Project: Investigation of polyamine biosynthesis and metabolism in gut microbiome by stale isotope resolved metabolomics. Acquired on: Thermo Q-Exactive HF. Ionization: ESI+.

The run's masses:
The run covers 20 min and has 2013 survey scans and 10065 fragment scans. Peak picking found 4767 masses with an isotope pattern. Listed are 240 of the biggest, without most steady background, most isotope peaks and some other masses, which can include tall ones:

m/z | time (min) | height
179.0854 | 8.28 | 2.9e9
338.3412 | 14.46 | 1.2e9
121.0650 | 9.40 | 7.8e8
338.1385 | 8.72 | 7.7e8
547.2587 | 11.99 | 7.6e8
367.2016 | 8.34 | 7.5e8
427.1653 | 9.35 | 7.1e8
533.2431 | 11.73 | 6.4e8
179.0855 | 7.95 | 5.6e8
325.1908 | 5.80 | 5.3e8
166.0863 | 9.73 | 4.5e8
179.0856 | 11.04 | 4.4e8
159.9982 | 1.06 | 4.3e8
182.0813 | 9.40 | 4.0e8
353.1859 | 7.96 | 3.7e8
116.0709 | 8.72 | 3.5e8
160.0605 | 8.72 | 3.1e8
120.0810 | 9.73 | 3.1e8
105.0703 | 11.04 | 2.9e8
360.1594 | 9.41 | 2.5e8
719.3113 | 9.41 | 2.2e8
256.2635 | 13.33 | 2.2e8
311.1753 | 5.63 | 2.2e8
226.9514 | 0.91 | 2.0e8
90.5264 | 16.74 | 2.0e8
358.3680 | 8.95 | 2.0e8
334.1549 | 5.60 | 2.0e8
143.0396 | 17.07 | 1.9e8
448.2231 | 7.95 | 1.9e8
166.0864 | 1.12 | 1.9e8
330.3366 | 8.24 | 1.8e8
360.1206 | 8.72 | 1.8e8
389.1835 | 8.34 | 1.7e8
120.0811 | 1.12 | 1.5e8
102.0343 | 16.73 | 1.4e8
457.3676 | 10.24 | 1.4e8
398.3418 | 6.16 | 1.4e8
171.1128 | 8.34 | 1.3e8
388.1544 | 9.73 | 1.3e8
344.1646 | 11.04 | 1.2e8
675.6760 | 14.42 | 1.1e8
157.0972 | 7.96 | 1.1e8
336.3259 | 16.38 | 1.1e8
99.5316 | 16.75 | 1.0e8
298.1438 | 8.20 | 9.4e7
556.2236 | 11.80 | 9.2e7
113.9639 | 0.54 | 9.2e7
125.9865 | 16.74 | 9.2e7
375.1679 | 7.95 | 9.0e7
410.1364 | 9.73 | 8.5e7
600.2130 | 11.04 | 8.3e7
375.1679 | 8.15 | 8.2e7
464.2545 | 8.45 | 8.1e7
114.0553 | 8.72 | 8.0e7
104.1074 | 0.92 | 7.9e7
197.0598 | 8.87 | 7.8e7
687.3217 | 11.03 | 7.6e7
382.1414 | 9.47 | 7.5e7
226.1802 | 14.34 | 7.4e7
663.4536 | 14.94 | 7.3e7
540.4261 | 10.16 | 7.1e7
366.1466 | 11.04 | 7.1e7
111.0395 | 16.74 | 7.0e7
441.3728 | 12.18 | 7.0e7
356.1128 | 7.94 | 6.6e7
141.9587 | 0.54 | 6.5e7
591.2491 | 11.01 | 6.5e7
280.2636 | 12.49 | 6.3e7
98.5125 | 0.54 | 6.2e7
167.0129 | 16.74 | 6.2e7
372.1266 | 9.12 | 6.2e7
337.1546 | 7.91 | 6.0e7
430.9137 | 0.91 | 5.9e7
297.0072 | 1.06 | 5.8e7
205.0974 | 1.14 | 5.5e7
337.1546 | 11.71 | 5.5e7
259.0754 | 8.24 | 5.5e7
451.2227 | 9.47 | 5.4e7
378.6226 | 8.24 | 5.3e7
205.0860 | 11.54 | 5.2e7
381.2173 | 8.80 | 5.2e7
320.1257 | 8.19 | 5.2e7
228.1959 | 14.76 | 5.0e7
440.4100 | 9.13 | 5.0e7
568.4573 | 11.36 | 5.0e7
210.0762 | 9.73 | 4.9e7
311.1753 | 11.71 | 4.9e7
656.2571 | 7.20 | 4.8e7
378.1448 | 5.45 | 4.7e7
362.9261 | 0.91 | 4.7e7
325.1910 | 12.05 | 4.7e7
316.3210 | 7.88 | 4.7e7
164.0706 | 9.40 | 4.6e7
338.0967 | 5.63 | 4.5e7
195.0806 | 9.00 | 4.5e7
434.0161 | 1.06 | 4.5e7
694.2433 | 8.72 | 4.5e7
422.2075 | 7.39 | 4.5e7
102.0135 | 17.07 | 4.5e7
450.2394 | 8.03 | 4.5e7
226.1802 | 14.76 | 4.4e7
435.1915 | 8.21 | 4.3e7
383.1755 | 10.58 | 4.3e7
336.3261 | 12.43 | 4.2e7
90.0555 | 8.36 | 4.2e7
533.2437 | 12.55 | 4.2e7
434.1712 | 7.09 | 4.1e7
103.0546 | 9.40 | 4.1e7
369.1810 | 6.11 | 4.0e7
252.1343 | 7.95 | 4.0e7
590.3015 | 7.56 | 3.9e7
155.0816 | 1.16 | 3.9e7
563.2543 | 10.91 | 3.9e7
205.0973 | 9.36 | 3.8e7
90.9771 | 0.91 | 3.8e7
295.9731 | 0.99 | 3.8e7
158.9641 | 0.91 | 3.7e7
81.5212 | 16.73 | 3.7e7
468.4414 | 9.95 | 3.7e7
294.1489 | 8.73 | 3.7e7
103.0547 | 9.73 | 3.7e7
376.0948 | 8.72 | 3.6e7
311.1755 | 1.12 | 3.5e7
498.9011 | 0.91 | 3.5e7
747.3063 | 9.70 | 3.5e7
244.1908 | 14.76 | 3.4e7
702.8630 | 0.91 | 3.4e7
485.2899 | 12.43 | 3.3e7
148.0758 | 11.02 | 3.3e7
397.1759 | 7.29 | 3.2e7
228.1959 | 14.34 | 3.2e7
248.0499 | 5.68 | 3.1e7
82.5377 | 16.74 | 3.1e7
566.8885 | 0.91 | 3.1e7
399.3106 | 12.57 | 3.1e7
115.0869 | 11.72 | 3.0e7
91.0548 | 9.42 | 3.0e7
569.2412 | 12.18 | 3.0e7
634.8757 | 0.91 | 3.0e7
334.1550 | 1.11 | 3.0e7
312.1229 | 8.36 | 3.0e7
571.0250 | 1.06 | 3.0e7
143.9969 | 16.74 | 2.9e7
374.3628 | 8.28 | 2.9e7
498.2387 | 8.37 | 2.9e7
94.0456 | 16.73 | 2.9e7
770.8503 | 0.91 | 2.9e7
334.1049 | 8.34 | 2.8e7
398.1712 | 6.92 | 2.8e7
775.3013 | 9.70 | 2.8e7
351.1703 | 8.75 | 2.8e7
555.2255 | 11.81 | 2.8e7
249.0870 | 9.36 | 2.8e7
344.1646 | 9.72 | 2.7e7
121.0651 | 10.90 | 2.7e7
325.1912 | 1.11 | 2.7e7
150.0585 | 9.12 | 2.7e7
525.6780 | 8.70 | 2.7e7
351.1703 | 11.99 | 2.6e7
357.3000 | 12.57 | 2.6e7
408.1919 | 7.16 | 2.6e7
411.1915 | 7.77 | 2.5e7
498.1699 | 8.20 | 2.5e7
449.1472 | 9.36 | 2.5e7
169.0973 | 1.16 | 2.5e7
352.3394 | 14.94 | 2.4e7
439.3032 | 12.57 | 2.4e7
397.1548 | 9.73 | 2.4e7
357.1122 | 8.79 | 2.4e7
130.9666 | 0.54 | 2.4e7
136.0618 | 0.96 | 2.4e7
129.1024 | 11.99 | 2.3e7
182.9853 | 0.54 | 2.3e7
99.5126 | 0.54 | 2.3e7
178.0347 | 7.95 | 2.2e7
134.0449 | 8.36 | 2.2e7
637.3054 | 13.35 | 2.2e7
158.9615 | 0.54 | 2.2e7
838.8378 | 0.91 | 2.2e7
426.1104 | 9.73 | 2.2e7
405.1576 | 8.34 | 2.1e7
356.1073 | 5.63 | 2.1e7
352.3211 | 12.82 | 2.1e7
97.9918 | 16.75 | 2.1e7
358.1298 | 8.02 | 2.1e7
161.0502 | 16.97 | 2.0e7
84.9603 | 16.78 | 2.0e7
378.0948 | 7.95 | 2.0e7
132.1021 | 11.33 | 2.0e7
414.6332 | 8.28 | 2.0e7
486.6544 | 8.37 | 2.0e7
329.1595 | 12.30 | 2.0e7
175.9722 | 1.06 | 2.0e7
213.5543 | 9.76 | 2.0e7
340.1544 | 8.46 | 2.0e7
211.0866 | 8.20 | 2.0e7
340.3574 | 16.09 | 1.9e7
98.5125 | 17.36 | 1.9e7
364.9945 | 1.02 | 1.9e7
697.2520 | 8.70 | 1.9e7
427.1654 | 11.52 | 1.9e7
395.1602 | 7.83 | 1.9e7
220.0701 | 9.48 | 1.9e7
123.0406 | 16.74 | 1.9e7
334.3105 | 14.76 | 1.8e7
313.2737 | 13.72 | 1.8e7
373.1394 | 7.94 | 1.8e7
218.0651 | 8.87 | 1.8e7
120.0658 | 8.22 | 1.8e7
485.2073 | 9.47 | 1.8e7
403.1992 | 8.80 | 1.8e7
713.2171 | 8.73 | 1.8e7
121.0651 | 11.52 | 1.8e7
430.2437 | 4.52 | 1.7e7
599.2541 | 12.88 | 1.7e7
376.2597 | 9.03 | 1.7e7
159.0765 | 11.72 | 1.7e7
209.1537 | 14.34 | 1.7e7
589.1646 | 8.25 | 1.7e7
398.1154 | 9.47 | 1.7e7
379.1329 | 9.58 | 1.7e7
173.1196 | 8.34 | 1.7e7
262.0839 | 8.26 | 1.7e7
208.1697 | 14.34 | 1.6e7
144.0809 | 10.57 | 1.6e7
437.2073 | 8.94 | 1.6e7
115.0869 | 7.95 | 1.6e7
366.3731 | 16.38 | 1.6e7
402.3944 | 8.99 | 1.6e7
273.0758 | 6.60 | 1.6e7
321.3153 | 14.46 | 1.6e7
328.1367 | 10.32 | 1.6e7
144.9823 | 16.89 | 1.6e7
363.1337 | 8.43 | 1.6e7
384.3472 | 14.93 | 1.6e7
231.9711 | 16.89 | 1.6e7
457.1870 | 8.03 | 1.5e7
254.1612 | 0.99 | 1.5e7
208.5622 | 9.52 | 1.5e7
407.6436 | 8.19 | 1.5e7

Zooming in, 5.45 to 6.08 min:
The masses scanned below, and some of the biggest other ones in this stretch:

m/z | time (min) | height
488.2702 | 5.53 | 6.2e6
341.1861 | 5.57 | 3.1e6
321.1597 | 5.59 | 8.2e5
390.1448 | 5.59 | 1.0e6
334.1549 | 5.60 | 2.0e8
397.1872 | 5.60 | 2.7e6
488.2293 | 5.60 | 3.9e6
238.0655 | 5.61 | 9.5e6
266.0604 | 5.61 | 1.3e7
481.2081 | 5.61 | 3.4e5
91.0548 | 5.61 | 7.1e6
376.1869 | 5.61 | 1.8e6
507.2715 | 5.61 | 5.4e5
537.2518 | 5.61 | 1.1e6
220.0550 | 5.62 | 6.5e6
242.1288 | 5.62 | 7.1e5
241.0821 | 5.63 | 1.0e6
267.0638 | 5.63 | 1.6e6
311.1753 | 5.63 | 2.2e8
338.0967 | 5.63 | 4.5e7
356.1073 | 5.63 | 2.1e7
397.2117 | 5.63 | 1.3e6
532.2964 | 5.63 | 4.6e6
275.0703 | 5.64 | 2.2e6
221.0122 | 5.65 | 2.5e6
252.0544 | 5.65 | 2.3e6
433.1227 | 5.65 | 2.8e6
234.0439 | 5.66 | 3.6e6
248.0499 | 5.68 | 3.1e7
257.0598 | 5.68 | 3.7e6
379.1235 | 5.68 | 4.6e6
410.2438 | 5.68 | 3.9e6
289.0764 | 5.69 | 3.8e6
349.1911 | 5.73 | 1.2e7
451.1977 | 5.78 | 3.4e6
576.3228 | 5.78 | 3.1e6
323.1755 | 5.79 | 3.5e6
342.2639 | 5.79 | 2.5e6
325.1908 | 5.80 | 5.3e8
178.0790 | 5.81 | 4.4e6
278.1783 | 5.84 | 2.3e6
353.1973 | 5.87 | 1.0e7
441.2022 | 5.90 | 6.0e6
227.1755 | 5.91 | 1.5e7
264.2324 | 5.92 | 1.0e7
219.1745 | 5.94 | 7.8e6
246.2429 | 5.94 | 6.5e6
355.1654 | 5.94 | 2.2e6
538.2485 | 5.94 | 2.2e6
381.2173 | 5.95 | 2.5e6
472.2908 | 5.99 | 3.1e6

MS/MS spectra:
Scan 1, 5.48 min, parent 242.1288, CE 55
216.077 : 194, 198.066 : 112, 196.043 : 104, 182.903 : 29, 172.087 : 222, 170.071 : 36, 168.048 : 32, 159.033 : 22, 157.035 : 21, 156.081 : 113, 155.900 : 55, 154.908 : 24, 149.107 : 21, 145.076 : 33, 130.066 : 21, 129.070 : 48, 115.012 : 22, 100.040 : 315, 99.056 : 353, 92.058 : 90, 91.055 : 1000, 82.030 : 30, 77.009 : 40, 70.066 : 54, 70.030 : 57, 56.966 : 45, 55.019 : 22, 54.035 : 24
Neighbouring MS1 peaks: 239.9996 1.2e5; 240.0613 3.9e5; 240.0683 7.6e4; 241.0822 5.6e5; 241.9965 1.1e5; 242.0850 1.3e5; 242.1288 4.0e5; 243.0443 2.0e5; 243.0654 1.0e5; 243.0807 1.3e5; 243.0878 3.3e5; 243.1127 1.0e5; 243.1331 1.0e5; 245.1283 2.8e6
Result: By mass alone: 156.081 C11H10N+, 99.056 C4H7N2O+, 91.055 C7H7+.

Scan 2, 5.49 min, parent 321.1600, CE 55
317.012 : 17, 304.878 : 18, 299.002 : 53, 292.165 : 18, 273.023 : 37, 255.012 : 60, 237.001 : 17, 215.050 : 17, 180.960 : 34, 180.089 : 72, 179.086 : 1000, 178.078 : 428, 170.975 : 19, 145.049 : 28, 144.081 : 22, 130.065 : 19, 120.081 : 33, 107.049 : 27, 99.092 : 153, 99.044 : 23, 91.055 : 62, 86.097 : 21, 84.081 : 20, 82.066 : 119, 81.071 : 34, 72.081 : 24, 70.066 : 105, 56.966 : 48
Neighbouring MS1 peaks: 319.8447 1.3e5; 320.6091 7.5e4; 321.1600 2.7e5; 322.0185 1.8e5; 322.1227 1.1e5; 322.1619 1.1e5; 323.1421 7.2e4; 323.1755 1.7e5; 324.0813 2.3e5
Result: Tentative composition C20H21N2O2+. Likely class: Fluorenes.
Peak assignments: m/z 179.086 C14H11+ | m/z 178.078 C14H10+• | m/z 99.092 C5H11N2+ | m/z 91.055 C7H7+ | m/z 82.066 C5H8N+ | m/z 70.066 C4H8N+

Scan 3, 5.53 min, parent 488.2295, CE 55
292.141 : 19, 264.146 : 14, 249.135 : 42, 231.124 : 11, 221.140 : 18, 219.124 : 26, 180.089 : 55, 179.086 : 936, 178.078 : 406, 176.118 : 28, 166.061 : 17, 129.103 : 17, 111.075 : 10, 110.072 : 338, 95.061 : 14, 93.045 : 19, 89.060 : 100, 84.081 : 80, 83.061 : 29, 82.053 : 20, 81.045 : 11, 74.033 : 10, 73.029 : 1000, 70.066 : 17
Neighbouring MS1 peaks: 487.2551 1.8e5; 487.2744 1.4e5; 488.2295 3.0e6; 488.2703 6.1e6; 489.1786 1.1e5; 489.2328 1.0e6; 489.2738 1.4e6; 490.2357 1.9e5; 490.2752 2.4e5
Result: By mass alone: 110.072 C5H8N3+, 89.060 C4H9O2+, 84.081 C5H10N+, 73.029 C3H5O2+. Candidate ion formulas, none certain: C27H30N5O4+, score 0.36. The spectrum may be mixed.

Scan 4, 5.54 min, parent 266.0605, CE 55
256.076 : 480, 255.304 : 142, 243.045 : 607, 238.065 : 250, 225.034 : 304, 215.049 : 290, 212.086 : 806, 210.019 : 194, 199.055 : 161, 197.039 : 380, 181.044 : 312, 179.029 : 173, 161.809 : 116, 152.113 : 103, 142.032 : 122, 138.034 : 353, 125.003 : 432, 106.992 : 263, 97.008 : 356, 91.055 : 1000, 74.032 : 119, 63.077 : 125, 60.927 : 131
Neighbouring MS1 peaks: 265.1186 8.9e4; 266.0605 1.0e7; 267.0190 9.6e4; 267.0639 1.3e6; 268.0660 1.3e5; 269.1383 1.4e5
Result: Neutral losses: CO to 238.065. By mass alone: 91.055 C7H7+.

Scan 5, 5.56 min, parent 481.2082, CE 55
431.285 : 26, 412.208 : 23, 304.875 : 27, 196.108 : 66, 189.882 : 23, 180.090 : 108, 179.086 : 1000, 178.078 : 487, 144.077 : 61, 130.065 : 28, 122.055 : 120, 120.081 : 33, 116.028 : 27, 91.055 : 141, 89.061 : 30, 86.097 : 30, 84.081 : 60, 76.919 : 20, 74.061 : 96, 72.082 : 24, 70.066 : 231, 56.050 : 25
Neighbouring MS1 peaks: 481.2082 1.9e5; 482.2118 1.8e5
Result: By mass alone: 144.077 C5H10N3O2+, 91.055 C7H7+, 84.081 C5H10N+, 74.061 C3H8NO+, 70.066 C4H8N+.

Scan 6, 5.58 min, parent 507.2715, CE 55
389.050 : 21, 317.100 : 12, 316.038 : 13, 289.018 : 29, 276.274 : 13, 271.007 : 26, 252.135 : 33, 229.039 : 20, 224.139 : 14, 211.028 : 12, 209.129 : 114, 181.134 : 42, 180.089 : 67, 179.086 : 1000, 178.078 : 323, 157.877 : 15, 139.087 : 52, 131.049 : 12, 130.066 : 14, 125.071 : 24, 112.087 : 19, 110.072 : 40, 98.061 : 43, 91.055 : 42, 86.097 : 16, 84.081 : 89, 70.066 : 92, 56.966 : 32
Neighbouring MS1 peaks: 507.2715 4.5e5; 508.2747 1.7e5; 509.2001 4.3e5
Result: By mass alone: 139.087 C7H11N2O+, 84.081 C5H10N+, 70.066 C4H8N+. Candidate ion formulas, none certain: C27H35N6O4+, score 0.21.

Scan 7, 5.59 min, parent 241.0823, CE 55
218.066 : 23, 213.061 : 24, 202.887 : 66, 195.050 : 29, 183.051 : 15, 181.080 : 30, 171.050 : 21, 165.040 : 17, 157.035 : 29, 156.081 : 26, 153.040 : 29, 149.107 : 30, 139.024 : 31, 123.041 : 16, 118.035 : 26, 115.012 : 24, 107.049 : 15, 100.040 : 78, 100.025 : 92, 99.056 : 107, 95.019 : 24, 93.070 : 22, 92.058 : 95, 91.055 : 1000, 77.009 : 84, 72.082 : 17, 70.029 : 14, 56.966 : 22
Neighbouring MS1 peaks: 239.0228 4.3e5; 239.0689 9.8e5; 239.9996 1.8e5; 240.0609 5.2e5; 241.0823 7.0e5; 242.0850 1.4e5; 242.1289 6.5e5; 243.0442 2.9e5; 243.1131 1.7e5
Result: Candidate ion formulas, none certain: C10H13N2O5+, score 0.60. If right, neutral C10H12N2O5, [M+H]+. If C10H13N2O5+: fragment formulas: 100.040 C4H6NO2+, 99.056 C4H7N2O+, 91.055 C7H7+.

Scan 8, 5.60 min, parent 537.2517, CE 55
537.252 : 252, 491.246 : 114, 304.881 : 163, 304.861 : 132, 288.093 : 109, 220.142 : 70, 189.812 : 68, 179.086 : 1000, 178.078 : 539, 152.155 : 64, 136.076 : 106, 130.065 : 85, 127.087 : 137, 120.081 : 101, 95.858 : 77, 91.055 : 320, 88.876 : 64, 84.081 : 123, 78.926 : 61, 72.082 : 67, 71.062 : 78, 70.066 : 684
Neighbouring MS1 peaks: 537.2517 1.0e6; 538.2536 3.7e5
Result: By mass alone: 136.076 C8H10NO+, 130.065 C9H8N+, 127.087 C6H11N2O+, 120.081 C8H10N+, 91.055 C7H7+, 84.081 C5H10N+, 70.066 C4H8N+.

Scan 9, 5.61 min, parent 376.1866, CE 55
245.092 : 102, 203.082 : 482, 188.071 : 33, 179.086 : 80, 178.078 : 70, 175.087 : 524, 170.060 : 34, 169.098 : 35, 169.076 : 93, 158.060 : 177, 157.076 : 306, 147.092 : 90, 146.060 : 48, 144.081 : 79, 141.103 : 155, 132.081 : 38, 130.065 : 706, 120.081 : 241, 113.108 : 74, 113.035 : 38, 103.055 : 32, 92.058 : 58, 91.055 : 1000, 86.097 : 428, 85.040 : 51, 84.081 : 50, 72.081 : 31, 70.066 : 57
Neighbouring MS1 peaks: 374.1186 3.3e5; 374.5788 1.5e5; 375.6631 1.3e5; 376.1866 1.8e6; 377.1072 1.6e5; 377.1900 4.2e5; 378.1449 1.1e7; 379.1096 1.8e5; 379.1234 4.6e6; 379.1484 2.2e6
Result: Ion C19H26N3O5+, likely [M+H]+ of C19H25N3O5; structure open. Likely class: Carboxylic acids and derivatives.
Peak assignments: m/z 203.082 C11H11N2O2+ | m/z 179.086 C14H11+ | m/z 175.087 C10H11N2O+ | m/z 169.076 C11H9N2+ | m/z 158.060 C10H8NO+ | m/z 157.076 C10H9N2+ | m/z 147.092 C9H11N2+ | m/z 146.060 C9H8NO+ | m/z 144.081 C10H10N+ | m/z 141.103 C7H13N2O+ | m/z 130.065 C9H8N+ | m/z 120.081 C8H10N+ | m/z 113.108 C6H13N2+ | m/z 91.055 C7H7+ | m/z 86.097 C5H12N+ | m/z 85.040 C3H5N2O+ | m/z 84.081 C5H10N+ | m/z 70.066 C4H8N+

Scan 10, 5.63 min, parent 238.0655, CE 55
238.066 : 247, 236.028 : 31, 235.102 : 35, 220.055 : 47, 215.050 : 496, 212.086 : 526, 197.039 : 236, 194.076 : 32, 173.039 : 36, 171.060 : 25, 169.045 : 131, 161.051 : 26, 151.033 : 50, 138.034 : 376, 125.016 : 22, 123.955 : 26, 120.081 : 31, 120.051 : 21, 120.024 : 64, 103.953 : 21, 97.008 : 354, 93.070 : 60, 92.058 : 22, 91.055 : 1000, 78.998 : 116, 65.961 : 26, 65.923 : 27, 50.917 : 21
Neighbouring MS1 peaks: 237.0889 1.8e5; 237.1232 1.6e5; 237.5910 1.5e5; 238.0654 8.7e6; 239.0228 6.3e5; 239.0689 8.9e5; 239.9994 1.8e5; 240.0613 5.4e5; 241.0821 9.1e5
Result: By mass alone: 93.070 C7H9+, 91.055 C7H7+.

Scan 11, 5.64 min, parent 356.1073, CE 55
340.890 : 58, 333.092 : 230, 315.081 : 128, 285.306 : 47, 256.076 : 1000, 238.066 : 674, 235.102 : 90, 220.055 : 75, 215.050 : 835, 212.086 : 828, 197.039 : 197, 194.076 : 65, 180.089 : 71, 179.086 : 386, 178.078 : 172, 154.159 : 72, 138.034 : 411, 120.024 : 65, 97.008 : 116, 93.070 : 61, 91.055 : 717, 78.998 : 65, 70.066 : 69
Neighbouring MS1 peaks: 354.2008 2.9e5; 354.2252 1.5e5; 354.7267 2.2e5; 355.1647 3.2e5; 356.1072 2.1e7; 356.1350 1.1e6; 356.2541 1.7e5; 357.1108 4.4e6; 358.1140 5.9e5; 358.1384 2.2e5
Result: By mass alone: 154.159 C10H20N+, 93.070 C7H9+, 91.055 C7H7+, 70.066 C4H8N+.

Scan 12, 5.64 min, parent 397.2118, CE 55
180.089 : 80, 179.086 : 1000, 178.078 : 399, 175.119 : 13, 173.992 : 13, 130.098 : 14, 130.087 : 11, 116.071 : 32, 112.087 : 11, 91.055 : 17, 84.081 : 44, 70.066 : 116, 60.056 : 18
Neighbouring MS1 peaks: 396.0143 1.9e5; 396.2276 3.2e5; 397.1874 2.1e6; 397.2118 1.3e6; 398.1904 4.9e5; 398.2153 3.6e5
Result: Tentative composition C23H29N2O4+. The spectrum may be mixed.
Ranked candidates: CN(C)CCCCC(NC(=O)OCC1c2ccccc2-c2ccccc21)C(=O)O as [M+H]+ 27% | C[N+](C)(C)CCCC(NC(=O)OCC1c2ccccc2-c2ccccc21)C(=O)O as [M]+ 15% | other 58%
Peak assignments: m/z 179.086 C14H11+ | m/z 178.078 C14H10+• | m/z 84.081 C5H10N+ | m/z 70.066 C4H8N+

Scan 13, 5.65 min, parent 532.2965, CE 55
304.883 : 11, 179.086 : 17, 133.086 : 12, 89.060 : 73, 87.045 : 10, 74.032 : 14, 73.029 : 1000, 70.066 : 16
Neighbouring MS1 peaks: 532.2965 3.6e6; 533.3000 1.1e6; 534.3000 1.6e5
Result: Tentative composition C22H46NO13+. The call may need more than this one scan.
Peak assignments: m/z 89.060 C4H9O2+ | m/z 73.029 C3H5O2+

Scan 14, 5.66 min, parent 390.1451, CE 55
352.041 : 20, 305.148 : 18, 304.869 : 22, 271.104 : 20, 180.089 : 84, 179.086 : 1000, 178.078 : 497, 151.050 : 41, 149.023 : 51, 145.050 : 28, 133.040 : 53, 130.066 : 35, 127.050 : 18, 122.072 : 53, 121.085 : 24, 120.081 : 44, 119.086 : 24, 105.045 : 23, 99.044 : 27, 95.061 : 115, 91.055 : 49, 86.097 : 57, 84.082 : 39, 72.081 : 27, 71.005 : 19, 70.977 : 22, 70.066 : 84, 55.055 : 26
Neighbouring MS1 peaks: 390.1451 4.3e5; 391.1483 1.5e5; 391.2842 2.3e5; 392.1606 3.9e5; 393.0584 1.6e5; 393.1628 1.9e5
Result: Tentatively O=C(NC(Cc1ccnnc1)C(=O)O)OCC1c2ccccc2-c2ccccc21 or a related isomer (C22H19N3O4, [M+H]+). Likely class: Fluorenes.
Peak assignments: m/z 179.086 C14H11+ | m/z 178.078 C14H10+• | m/z 151.050 C7H7N2O2+ | m/z 149.023 C8H5O3+ | m/z 133.040 C7H5N2O+ | m/z 122.072 C6H8N3+ | m/z 120.081 C8H10N+ | m/z 95.061 C5H7N2+ | m/z 91.055 C7H7+ | m/z 70.066 C4H8N+

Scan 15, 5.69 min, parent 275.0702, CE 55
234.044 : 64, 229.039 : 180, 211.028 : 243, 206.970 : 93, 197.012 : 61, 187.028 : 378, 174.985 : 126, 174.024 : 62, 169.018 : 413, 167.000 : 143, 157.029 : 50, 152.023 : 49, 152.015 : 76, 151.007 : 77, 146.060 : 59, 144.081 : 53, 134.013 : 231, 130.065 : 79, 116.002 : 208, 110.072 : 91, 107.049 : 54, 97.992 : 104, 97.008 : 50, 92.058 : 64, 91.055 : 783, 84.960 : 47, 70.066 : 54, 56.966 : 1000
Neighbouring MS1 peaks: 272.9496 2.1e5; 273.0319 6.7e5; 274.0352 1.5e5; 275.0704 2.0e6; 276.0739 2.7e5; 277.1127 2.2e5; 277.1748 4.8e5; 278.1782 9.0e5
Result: By mass alone: 144.081 C10H10N+, 110.072 C5H8N3+, 107.049 C7H7O+, 91.055 C7H7+, 70.066 C4H8N+.

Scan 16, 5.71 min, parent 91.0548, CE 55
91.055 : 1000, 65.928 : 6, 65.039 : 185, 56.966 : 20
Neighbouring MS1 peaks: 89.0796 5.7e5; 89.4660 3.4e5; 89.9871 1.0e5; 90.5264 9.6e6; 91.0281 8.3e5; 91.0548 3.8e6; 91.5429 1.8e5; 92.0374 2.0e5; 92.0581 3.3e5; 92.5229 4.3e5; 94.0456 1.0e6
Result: Tentative composition C7H7+. The spectrum may be mixed.
Peak assignments: m/z 91.055 C7H7+ precursor | m/z 65.039 C5H5+ (C2H2 lost)

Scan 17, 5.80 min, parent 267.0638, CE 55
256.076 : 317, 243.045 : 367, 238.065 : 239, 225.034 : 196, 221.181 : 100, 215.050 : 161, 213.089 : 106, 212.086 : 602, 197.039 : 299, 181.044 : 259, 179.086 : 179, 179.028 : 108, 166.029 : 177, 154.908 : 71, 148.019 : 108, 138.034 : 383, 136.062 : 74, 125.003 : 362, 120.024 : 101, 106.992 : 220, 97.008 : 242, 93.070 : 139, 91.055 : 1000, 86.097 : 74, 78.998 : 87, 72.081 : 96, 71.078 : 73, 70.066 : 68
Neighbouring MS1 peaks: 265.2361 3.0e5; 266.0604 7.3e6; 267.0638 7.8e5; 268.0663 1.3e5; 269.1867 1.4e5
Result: By mass alone: 93.070 C7H9+, 91.055 C7H7+, 86.097 C5H12N+, 72.081 C4H10N+, 70.066 C4H8N+.

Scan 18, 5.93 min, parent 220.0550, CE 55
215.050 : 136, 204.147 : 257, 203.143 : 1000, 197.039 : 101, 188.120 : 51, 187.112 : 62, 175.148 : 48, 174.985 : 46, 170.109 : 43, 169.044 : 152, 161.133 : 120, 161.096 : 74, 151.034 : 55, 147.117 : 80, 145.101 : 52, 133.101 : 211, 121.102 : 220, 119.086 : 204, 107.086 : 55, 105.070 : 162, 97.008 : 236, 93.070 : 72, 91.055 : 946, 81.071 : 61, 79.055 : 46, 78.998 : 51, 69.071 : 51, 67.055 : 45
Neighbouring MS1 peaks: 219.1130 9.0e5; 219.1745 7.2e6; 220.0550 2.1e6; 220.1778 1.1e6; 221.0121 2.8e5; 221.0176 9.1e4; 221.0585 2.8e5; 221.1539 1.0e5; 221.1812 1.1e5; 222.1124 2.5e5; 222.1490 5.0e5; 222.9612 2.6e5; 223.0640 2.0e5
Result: By mass alone: 105.070 C8H9+, 93.070 C7H9+, 91.055 C7H7+.

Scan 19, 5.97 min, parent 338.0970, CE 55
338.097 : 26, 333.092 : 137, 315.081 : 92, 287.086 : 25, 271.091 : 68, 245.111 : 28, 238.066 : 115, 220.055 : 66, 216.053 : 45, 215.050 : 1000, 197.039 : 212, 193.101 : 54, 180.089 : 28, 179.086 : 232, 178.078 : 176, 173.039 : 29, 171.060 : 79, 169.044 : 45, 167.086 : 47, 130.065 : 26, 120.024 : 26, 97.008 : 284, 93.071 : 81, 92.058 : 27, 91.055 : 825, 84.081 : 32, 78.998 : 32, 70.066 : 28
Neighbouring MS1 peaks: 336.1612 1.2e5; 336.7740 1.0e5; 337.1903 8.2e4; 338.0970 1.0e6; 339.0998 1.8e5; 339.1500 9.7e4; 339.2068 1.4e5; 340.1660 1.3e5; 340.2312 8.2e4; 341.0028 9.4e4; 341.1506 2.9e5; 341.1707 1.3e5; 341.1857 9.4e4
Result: Formula C15H16FN3O3S ([M+H]+), rings plus double bonds: 9. No structure assigned.
Peak assignments: m/z 338.097 C15H17FN3O3S+ precursor | m/z 271.091 C15H15N2OS+ (H2FNO2 lost) | m/z 215.050 C8H11N2O3S+ | m/z 178.078 C9H9FN3+ | m/z 97.008 C5H2FO+

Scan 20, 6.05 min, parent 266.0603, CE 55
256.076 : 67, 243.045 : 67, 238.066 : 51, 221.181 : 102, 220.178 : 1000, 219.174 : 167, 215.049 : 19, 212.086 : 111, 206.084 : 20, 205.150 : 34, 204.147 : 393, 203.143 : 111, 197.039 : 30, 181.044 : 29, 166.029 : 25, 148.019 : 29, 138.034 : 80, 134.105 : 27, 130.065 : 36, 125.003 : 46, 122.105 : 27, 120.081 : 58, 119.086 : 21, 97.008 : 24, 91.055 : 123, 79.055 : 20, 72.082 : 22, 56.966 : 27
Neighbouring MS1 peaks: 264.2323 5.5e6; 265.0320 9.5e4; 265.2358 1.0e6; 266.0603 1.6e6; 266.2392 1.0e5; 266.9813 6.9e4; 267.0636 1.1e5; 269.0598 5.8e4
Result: By mass alone: 120.081 C8H10N+, 91.055 C7H7+.

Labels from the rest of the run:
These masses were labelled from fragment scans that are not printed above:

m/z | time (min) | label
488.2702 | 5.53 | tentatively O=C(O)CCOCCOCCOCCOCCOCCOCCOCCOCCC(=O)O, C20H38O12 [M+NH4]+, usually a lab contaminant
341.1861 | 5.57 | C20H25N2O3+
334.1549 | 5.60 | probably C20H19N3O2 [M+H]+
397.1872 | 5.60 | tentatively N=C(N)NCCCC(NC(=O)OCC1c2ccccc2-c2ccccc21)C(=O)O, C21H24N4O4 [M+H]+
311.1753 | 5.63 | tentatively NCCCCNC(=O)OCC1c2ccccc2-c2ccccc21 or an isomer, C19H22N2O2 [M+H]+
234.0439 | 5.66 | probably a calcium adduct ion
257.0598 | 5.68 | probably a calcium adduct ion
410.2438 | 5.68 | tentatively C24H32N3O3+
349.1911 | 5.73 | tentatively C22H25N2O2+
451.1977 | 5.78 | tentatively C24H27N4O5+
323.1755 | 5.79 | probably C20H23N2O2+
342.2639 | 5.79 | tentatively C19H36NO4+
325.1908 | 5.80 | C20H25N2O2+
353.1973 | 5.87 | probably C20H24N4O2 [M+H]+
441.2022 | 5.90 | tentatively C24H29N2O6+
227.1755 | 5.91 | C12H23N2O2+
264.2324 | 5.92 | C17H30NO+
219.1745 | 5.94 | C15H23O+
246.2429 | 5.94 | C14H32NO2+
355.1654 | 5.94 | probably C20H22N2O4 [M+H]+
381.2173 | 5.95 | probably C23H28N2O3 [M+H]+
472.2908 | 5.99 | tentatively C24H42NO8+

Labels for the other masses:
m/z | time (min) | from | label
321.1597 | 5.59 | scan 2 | tentatively C20H21N2O2+
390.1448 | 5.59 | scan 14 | tentatively O=C(NC(Cc1ccnnc1)C(=O)O)OCC1c2ccccc2-c2ccccc21 or an isomer, C22H19N3O4 [M+H]+
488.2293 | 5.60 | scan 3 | unlabelled
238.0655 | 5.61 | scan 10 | unlabelled
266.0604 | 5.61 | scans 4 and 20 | unlabelled
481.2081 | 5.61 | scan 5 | unlabelled
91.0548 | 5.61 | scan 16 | tentatively C7H7+ (the spectrum may be mixed)
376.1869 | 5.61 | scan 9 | probably C19H25N3O5 [M+H]+
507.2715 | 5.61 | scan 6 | unlabelled
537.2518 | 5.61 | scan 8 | unlabelled
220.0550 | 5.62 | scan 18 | unlabelled
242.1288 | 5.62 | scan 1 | unlabelled
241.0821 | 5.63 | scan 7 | unlabelled
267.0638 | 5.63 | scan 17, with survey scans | probably an isotope peak of 266.0604
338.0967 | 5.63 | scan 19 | probably C15H16FN3O3S [M+H]+
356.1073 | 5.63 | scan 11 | unlabelled
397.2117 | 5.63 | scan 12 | tentatively C23H29N2O4+ (the spectrum may be mixed)
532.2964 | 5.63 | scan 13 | tentatively C22H46NO13+, in a PEG-type series, so probably a contaminant
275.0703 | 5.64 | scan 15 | unlabelled
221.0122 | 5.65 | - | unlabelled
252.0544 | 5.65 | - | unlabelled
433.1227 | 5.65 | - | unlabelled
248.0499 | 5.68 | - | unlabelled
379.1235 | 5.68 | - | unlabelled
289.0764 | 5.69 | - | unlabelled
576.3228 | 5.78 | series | probably a PEG-type polymer or detergent, in a series with steps of C2H4O
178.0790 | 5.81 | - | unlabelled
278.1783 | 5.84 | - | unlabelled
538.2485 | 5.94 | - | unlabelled